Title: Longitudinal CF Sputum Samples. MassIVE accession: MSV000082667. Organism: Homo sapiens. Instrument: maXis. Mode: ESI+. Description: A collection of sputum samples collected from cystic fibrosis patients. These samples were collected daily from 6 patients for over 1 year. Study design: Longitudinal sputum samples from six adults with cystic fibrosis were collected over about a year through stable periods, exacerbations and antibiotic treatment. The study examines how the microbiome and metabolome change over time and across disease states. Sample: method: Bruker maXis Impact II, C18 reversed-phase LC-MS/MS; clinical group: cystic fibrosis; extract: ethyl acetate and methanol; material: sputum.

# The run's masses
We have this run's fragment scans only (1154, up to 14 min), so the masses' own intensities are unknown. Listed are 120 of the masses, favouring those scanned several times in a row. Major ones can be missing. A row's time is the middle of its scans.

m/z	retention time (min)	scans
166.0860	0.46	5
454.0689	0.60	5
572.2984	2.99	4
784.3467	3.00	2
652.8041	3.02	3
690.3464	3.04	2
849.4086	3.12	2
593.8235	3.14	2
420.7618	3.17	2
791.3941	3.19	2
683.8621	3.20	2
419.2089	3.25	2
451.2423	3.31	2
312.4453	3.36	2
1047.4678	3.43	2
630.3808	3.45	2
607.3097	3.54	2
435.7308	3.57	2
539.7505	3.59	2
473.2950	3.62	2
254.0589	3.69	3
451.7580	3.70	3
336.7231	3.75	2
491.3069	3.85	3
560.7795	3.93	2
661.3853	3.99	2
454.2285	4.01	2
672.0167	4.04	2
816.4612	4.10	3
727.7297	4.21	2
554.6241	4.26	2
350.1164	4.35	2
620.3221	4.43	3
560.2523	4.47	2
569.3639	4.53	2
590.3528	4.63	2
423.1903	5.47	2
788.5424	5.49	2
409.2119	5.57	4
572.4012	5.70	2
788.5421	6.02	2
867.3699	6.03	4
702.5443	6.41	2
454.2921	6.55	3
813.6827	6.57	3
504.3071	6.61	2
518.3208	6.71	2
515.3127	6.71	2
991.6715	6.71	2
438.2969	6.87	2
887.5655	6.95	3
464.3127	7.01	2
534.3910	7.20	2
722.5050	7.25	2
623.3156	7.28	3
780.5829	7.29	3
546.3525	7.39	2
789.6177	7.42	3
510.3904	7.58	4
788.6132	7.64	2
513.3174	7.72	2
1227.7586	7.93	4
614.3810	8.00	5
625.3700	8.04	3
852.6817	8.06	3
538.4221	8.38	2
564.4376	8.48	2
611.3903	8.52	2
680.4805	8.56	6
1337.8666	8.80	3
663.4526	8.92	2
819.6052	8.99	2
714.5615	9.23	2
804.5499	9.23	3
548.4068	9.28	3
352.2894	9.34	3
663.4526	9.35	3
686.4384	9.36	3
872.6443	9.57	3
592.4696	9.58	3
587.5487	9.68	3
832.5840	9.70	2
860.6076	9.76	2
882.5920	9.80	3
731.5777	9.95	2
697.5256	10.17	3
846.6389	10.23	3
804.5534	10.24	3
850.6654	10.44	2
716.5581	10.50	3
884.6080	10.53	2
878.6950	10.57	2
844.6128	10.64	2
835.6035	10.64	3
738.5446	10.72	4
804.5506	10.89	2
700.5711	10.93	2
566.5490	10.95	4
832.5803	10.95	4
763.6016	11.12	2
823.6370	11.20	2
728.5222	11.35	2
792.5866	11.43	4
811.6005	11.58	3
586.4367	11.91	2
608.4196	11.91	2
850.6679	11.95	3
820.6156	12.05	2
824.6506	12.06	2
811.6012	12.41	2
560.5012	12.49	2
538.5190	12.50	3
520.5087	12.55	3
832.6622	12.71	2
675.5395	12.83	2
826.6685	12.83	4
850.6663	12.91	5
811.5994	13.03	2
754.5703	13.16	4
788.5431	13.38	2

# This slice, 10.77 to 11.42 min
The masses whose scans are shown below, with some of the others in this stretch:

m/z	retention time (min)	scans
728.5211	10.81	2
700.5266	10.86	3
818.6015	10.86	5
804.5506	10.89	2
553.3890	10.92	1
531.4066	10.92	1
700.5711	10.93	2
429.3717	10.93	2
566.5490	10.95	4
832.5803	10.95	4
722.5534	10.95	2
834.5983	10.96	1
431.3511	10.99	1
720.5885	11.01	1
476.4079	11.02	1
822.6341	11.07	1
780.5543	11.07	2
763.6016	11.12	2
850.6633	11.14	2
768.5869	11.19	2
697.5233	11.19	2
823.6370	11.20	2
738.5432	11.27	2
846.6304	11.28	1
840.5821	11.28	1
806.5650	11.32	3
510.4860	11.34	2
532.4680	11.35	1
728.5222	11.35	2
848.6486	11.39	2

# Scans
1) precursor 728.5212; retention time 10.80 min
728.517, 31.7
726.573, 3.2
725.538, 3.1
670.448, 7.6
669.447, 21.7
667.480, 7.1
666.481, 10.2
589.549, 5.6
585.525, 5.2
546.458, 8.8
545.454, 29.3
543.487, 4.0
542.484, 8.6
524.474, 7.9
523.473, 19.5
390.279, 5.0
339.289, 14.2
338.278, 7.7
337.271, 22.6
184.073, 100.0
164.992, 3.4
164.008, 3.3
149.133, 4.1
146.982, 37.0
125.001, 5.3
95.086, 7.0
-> C40H75NO8P+; most likely C40H74NO8P as [M+H]+. No structure assigned. Likely class: Glycerophospholipids.
Peak formulas, by exact mass:
95.086 C7H11+
149.133 C11H17+
339.289 C21H39O3+
390.279 C27H36NO+
523.473 C33H63O4+
545.454 C35H61O4+
585.525 C39H69O3+
666.481 C38H69NO6P+ loss of C2H6O2
669.447 C37H66O8P+ loss of C3H9N
728.517 C40H75NO8P+ precursor

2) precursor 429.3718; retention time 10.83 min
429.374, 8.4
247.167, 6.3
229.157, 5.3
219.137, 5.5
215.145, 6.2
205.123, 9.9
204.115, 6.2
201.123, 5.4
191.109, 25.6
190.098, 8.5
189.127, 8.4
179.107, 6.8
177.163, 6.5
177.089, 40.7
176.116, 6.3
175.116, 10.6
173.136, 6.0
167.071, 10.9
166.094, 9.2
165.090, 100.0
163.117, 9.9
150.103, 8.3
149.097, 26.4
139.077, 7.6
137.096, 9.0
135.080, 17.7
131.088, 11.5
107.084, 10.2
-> Tentative composition C29H49O2+.

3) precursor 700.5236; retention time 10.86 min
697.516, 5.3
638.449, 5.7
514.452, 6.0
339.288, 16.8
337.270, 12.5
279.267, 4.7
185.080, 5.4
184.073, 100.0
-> Tentative composition C39H75NO7P+. Likely class: Glycerophospholipids.
Peak formulas, by exact mass:
185.080 C9H13O4+
279.267 C19H35O+
339.288 C21H39O3+
638.449 C36H65NO6P+

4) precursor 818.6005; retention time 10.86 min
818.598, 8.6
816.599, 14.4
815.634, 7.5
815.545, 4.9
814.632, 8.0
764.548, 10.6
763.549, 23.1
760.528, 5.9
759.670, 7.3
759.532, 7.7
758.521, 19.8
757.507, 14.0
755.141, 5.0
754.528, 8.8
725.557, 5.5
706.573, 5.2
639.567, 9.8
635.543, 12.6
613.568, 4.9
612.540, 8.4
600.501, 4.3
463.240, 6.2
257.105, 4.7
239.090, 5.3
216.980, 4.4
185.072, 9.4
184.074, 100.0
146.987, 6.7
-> Tentatively the lipid PC O-40:7 (C48H84NO7P, [M+H]+).
Peak formulas, by exact mass:
639.567 C43H75O3+
758.521 C45H75O7P+•
759.532 C45H76O7P+ loss of C3H9N
763.549 C44H78NO7P+•
764.548 C48H77O5P+•
818.598 C48H85NO7P+ precursor

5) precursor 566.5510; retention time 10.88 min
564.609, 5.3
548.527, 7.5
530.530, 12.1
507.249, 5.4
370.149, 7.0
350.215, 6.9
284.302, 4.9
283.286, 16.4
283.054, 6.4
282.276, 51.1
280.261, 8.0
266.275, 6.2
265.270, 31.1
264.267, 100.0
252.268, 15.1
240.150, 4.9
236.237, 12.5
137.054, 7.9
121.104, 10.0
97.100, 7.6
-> Cer 18:1;O2/18:0, C36H71NO3, [M+H]+; ceramide by its class-specific fragments.
Peak formulas, by exact mass:
97.100 C7H13+
236.237 C16H30N+
252.268 C17H34N+
264.267 C18H34N+
280.261 C18H34NO+
530.530 C36H68NO+ loss of 2 H2O

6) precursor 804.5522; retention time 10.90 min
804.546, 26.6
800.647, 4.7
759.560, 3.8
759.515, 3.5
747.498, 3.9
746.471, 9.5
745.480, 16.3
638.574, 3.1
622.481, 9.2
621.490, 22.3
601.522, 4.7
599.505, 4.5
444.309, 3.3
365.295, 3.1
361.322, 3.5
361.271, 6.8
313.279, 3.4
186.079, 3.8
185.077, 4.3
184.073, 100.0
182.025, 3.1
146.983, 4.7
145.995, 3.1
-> Likely the lipid PC 38:7 (C46H78NO8P, [M+H]+).
Peak formulas, by exact mass:
146.983 C4H4O4P+
361.271 C23H37O3+
745.480 C43H70O8P+ loss of C3H9N
746.471 C42H69NO8P+ loss of C4H10
804.546 C46H79NO8P+ precursor

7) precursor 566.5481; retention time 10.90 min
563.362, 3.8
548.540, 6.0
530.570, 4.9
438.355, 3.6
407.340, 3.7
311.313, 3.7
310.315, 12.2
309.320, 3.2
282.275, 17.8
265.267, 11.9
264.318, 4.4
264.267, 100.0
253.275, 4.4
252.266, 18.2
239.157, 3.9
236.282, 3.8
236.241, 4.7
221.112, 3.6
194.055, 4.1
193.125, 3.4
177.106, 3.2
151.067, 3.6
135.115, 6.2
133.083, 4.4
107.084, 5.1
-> Tentatively the lipid Cer 36:1;O2 (C36H71NO3, [M+H]+). A better scan would help confirm this.
Peak formulas, by exact mass:
264.267 C18H34N+
548.540 C36H70NO2+ loss of H2O

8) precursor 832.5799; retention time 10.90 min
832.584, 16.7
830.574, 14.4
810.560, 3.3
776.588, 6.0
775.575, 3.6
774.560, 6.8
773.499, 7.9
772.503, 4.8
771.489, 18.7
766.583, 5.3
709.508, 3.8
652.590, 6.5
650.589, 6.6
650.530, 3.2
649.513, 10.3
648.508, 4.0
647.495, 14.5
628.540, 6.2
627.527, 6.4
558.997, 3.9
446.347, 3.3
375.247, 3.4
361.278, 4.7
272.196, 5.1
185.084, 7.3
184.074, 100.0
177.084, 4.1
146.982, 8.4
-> Likely the lipid PC 40:7 (C48H82NO8P, [M+H]+). A better scan would help confirm this.
Peak formulas, by exact mass:
647.495 C36H72O7P+
650.589 C44H76NO2+
832.584 C48H83NO8P+ precursor

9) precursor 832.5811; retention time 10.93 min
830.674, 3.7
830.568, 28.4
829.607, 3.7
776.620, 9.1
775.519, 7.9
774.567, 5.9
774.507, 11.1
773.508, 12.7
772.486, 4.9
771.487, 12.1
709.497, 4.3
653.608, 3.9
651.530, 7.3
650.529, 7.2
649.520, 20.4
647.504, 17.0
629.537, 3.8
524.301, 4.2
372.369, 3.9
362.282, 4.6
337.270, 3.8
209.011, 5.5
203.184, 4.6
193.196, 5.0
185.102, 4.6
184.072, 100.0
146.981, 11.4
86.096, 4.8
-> Likely the lipid PC 40:7 (C48H82NO8P, [M+H]+). A better scan would help confirm this.
Peak formulas, by exact mass:
86.096 C5H12N+
193.196 C14H25+
773.508 C45H74O8P+ loss of C3H9N
774.507 C44H73NO8P+ loss of C4H10

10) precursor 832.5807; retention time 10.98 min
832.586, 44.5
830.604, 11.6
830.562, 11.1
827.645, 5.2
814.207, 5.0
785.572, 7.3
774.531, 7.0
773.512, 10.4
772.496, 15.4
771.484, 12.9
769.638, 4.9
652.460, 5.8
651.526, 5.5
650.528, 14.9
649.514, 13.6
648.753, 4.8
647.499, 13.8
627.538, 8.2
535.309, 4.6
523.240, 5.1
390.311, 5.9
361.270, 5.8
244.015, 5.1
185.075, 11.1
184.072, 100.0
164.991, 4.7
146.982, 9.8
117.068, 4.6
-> C48H83NO8P+; most likely C48H82NO8P as [M+H]+. No structure assigned. Likely class: Glycerophospholipids.
Peak formulas, by exact mass:
244.015 C12H7NO3P+
390.311 C21H45NO3P+
773.512 C45H74O8P+ loss of C3H9N
832.586 C48H83NO8P+ precursor

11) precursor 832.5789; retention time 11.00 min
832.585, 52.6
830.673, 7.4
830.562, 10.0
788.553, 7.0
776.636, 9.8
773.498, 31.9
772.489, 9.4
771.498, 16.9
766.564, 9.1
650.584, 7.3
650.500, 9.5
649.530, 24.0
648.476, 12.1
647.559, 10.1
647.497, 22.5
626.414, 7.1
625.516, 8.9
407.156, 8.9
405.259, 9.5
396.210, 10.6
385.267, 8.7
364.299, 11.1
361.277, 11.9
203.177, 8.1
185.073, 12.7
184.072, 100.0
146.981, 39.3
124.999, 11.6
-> C48H83NO8P+; most likely C48H82NO8P as [M+H]+. No structure assigned. Likely class: Glycerophospholipids. A better scan would help confirm this.
Peak formulas, by exact mass:
124.999 C2H6O4P+
361.277 C26H35N+•
405.259 C31H33+
626.414 C34H61NO7P+
647.497 C36H72O7P+
647.559 C41H75O5+
648.476 C38H67NO5P+
788.553 C46H79NO7P+ loss of C2H4O
832.585 C48H83NO8P+ precursor

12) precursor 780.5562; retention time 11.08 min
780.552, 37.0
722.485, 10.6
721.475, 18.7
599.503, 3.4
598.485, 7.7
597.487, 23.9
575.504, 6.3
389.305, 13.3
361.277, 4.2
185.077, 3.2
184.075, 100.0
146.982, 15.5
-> Tentative composition C42H80NNaO8P+. Likely class: Glycerophospholipids.
Peak formulas, by exact mass:
146.982 C2H5NaO4P+
389.305 C25H41O3+
575.504 C37H67O4+
721.475 C39H71NaO8P+ loss of C3H9N
722.485 C39H72NaO8P+•
780.552 C42H80NNaO8P+ precursor

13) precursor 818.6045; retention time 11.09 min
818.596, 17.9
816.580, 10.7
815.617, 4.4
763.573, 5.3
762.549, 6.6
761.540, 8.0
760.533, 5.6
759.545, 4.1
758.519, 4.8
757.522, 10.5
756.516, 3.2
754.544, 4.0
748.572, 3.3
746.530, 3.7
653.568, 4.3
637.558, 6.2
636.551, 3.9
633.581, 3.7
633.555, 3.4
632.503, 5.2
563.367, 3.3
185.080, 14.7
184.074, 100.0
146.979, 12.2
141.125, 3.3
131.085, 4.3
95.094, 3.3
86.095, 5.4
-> C48H85NO7P+; most likely C48H84NO7P as [M+H]+. No structure assigned. Likely class: Glycerophospholipids.
Peak formulas, by exact mass:
131.085 C10H11+
632.503 C35H71NO6P+
818.596 C48H85NO7P+ precursor

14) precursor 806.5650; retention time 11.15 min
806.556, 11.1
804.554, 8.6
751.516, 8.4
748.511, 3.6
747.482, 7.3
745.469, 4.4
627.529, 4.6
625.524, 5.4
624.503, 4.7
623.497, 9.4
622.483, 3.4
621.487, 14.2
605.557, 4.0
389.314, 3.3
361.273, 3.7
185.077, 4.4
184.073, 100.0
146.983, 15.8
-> C46H81NO8P+; most likely C46H80NO8P as [M+H]+. No structure assigned. Likely class: Glycerophospholipids.
Peak formulas, by exact mass:
146.983 C4H4O4P+

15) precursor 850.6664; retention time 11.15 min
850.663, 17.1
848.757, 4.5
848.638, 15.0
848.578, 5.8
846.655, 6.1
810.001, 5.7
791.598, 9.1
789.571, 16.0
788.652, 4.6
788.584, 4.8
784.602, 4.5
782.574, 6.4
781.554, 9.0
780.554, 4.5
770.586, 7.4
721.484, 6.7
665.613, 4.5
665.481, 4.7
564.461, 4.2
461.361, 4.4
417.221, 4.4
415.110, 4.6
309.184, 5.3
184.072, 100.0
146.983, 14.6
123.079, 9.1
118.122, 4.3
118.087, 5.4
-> Tentative composition C50H93NO7P+. Likely class: Glycerophospholipids.
Peak formulas, by exact mass:
118.087 C5H12NO2+
118.122 C6H16NO+
146.983 C4H4O4P+
309.184 C21H25O2+
461.361 C29H49O4+
770.586 C47H81NO5P+
784.602 C48H83NO5P+
791.598 C47H84O7P+ loss of C3H9N
850.663 C50H93NO7P+ precursor

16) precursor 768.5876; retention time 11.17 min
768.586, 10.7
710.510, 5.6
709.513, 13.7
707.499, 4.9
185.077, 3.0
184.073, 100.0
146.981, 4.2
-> Tentative composition C44H83NO7P+. A better scan would help confirm this.
Peak formulas, by exact mass:
709.513 C41H74O7P+ loss of C3H9N
710.510 C40H73NO7P+ loss of C4H10
768.586 C44H83NO7P+ precursor

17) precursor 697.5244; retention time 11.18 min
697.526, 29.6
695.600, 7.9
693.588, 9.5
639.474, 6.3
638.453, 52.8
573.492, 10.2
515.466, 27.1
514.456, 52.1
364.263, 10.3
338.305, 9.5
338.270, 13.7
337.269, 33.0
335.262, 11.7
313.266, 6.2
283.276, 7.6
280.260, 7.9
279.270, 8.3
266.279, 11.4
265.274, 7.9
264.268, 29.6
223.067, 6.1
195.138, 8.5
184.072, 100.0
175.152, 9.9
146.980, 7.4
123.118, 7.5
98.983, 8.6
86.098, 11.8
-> Tentatively the lipid SM 34:4;O2 (C39H73N2O6P, [M+H]+).
Peak formulas, by exact mass:
98.983 H4O4P+
195.138 C12H19O2+
264.268 C18H34N+
338.305 C21H40NO2+
638.453 C36H65NO6P+ loss of C3H9N
639.474 C37H68O6P+ loss of C2H6N2
697.526 C39H74N2O6P+ precursor

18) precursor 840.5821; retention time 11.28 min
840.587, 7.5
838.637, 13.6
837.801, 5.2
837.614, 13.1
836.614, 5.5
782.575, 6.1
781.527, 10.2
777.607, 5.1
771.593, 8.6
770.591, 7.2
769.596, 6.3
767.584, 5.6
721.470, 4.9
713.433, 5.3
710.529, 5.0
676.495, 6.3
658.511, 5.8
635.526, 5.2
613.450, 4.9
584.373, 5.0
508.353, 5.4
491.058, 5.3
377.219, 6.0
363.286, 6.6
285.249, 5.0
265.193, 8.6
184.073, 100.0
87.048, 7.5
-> Tentative composition C48H84NNaO7P+. This ion alone may not settle the call.
Peak formulas, by exact mass:
377.219 C20H35NaO3P+
584.373 C31H55NO7P+
840.587 C48H84NNaO7P+ precursor

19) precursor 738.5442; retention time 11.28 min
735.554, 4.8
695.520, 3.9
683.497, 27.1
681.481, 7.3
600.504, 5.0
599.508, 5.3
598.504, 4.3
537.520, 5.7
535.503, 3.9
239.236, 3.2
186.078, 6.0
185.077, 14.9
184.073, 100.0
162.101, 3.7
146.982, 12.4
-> C42H77NO7P+; most likely C42H76NO7P as [M+H]+. No structure assigned. Likely class: Glycerophospholipids.
Peak formulas, by exact mass:
537.520 C35H69O3+
681.481 C39H70O7P+ loss of C3H7N
683.497 C39H72O7P+ loss of C3H5N

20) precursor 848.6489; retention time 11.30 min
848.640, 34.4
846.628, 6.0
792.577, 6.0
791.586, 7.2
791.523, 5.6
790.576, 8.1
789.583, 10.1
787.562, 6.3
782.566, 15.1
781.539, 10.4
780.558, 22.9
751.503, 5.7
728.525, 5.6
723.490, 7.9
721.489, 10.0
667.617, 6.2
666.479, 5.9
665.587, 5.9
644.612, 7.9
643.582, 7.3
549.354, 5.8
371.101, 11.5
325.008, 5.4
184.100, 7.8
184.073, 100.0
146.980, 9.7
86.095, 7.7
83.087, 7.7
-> Tentatively the lipid PC O-42:6 (C50H90NO7P, [M+H]+).
Peak formulas, by exact mass:
789.583 C47H82O7P+ loss of C3H9N
790.576 C46H81NO7P+ loss of C4H10

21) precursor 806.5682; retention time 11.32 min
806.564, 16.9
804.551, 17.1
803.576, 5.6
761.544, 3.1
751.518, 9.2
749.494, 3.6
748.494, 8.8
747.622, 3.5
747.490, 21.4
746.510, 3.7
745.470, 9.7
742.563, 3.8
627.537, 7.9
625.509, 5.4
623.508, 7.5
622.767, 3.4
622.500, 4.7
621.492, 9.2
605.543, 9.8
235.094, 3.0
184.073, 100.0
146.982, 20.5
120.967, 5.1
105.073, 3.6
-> C46H81NO8P+; most likely C46H80NO8P as [M+H]+. No structure assigned. Likely class: Glycerophospholipids.
Peak formulas, by exact mass:
747.490 C43H72O8P+ loss of C3H9N
806.564 C46H81NO8P+ precursor

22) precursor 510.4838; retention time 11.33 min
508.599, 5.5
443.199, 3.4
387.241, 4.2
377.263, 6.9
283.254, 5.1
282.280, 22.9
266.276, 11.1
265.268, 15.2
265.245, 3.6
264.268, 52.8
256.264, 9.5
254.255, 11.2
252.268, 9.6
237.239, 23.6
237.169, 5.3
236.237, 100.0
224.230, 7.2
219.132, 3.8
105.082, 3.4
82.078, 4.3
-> Tentatively the lipid Cer 32:1;O2 (C32H63NO3, [M+H]+). A better scan would help confirm this.
Peak formulas, by exact mass:
236.237 C16H30N+
252.268 C17H34N+
256.264 C16H34NO+
264.268 C18H34N+
282.280 C18H36NO+

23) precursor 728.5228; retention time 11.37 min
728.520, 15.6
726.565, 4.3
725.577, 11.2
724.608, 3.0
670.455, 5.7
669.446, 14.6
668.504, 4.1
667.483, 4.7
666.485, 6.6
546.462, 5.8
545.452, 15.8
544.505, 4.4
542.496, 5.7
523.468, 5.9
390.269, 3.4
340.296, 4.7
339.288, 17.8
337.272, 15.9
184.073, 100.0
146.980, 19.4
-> C40H75NO8P+; most likely C40H74NO8P as [M+H]+. No structure assigned. Likely class: Glycerophospholipids.
Peak formulas, by exact mass:
337.272 C21H37O3+
339.288 C21H39O3+
523.468 C33H63O4+
545.452 C35H61O4+
546.462 C31H65NO4P+
666.485 C38H69NO6P+ loss of C2H6O2
669.446 C37H66O8P+ loss of C3H9N
728.520 C40H75NO8P+ precursor

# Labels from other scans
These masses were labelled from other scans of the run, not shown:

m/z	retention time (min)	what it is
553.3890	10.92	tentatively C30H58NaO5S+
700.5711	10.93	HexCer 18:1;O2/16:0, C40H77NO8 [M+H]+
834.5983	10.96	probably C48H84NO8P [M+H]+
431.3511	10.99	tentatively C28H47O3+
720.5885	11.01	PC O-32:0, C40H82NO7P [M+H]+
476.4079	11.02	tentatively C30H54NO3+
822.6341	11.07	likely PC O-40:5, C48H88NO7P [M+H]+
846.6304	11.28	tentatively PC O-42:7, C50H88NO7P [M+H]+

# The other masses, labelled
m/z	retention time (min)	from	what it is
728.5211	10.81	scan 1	probably C40H74NO8P [M+H]+
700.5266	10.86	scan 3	tentatively C39H75NO7P+
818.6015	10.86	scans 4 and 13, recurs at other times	tentatively PC O-40:7, C48H84NO7P [M+H]+ (perhaps background, or a peak's tail)
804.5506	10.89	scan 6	likely PC 38:7, C46H78NO8P [M+H]+
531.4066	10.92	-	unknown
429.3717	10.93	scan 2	tentatively C29H49O2+
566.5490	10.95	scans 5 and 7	Cer 18:1;O2/18:0, C36H71NO3 [M+H]+
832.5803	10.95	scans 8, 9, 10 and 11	likely PC 40:7, C48H82NO8P [M+H]+
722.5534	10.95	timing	probably [M+Na]+ of the molecule that gives 700.5711 (HexCer 18:1;O2/16:0)
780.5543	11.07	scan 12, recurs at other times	tentatively C42H80NNaO8P+ (perhaps background, or a peak's tail)
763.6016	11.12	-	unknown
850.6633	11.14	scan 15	tentatively C50H93NO7P+
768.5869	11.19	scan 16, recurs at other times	tentatively C44H83NO7P+ (perhaps background, or a peak's tail)
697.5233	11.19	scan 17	tentatively SM 34:4;O2, C39H73N2O6P [M+H]+
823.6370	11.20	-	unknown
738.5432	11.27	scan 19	probably C42H76NO7P [M+H]+
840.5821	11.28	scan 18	tentatively C48H84NNaO7P+
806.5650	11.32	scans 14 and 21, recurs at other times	probably C46H80NO8P [M+H]+ (perhaps background, or a peak's tail)
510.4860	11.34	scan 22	tentatively Cer 32:1;O2, C32H63NO3 [M+H]+
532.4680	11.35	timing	probably [M+Na]+ of the molecule that gives 510.4860 (tentatively Cer 32:1;O2)
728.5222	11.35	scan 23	probably C40H74NO8P [M+H]+
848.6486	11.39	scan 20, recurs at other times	tentatively PC O-42:6, C50H90NO7P [M+H]+ (perhaps background, or a peak's tail)

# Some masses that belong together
- At 10.93 min, 2 masses probably come from one molecule, HexCer 18:1;O2/16:0 (C40H77NO8): 700.5711 [M+H]+ and 722.5534 [M+Na]+.
- At 11.34 min, 2 masses probably come from one molecule, tentatively Cer 32:1;O2 (C32H63NO3): 510.4860 [M+H]+ and 532.4680 [M+Na]+.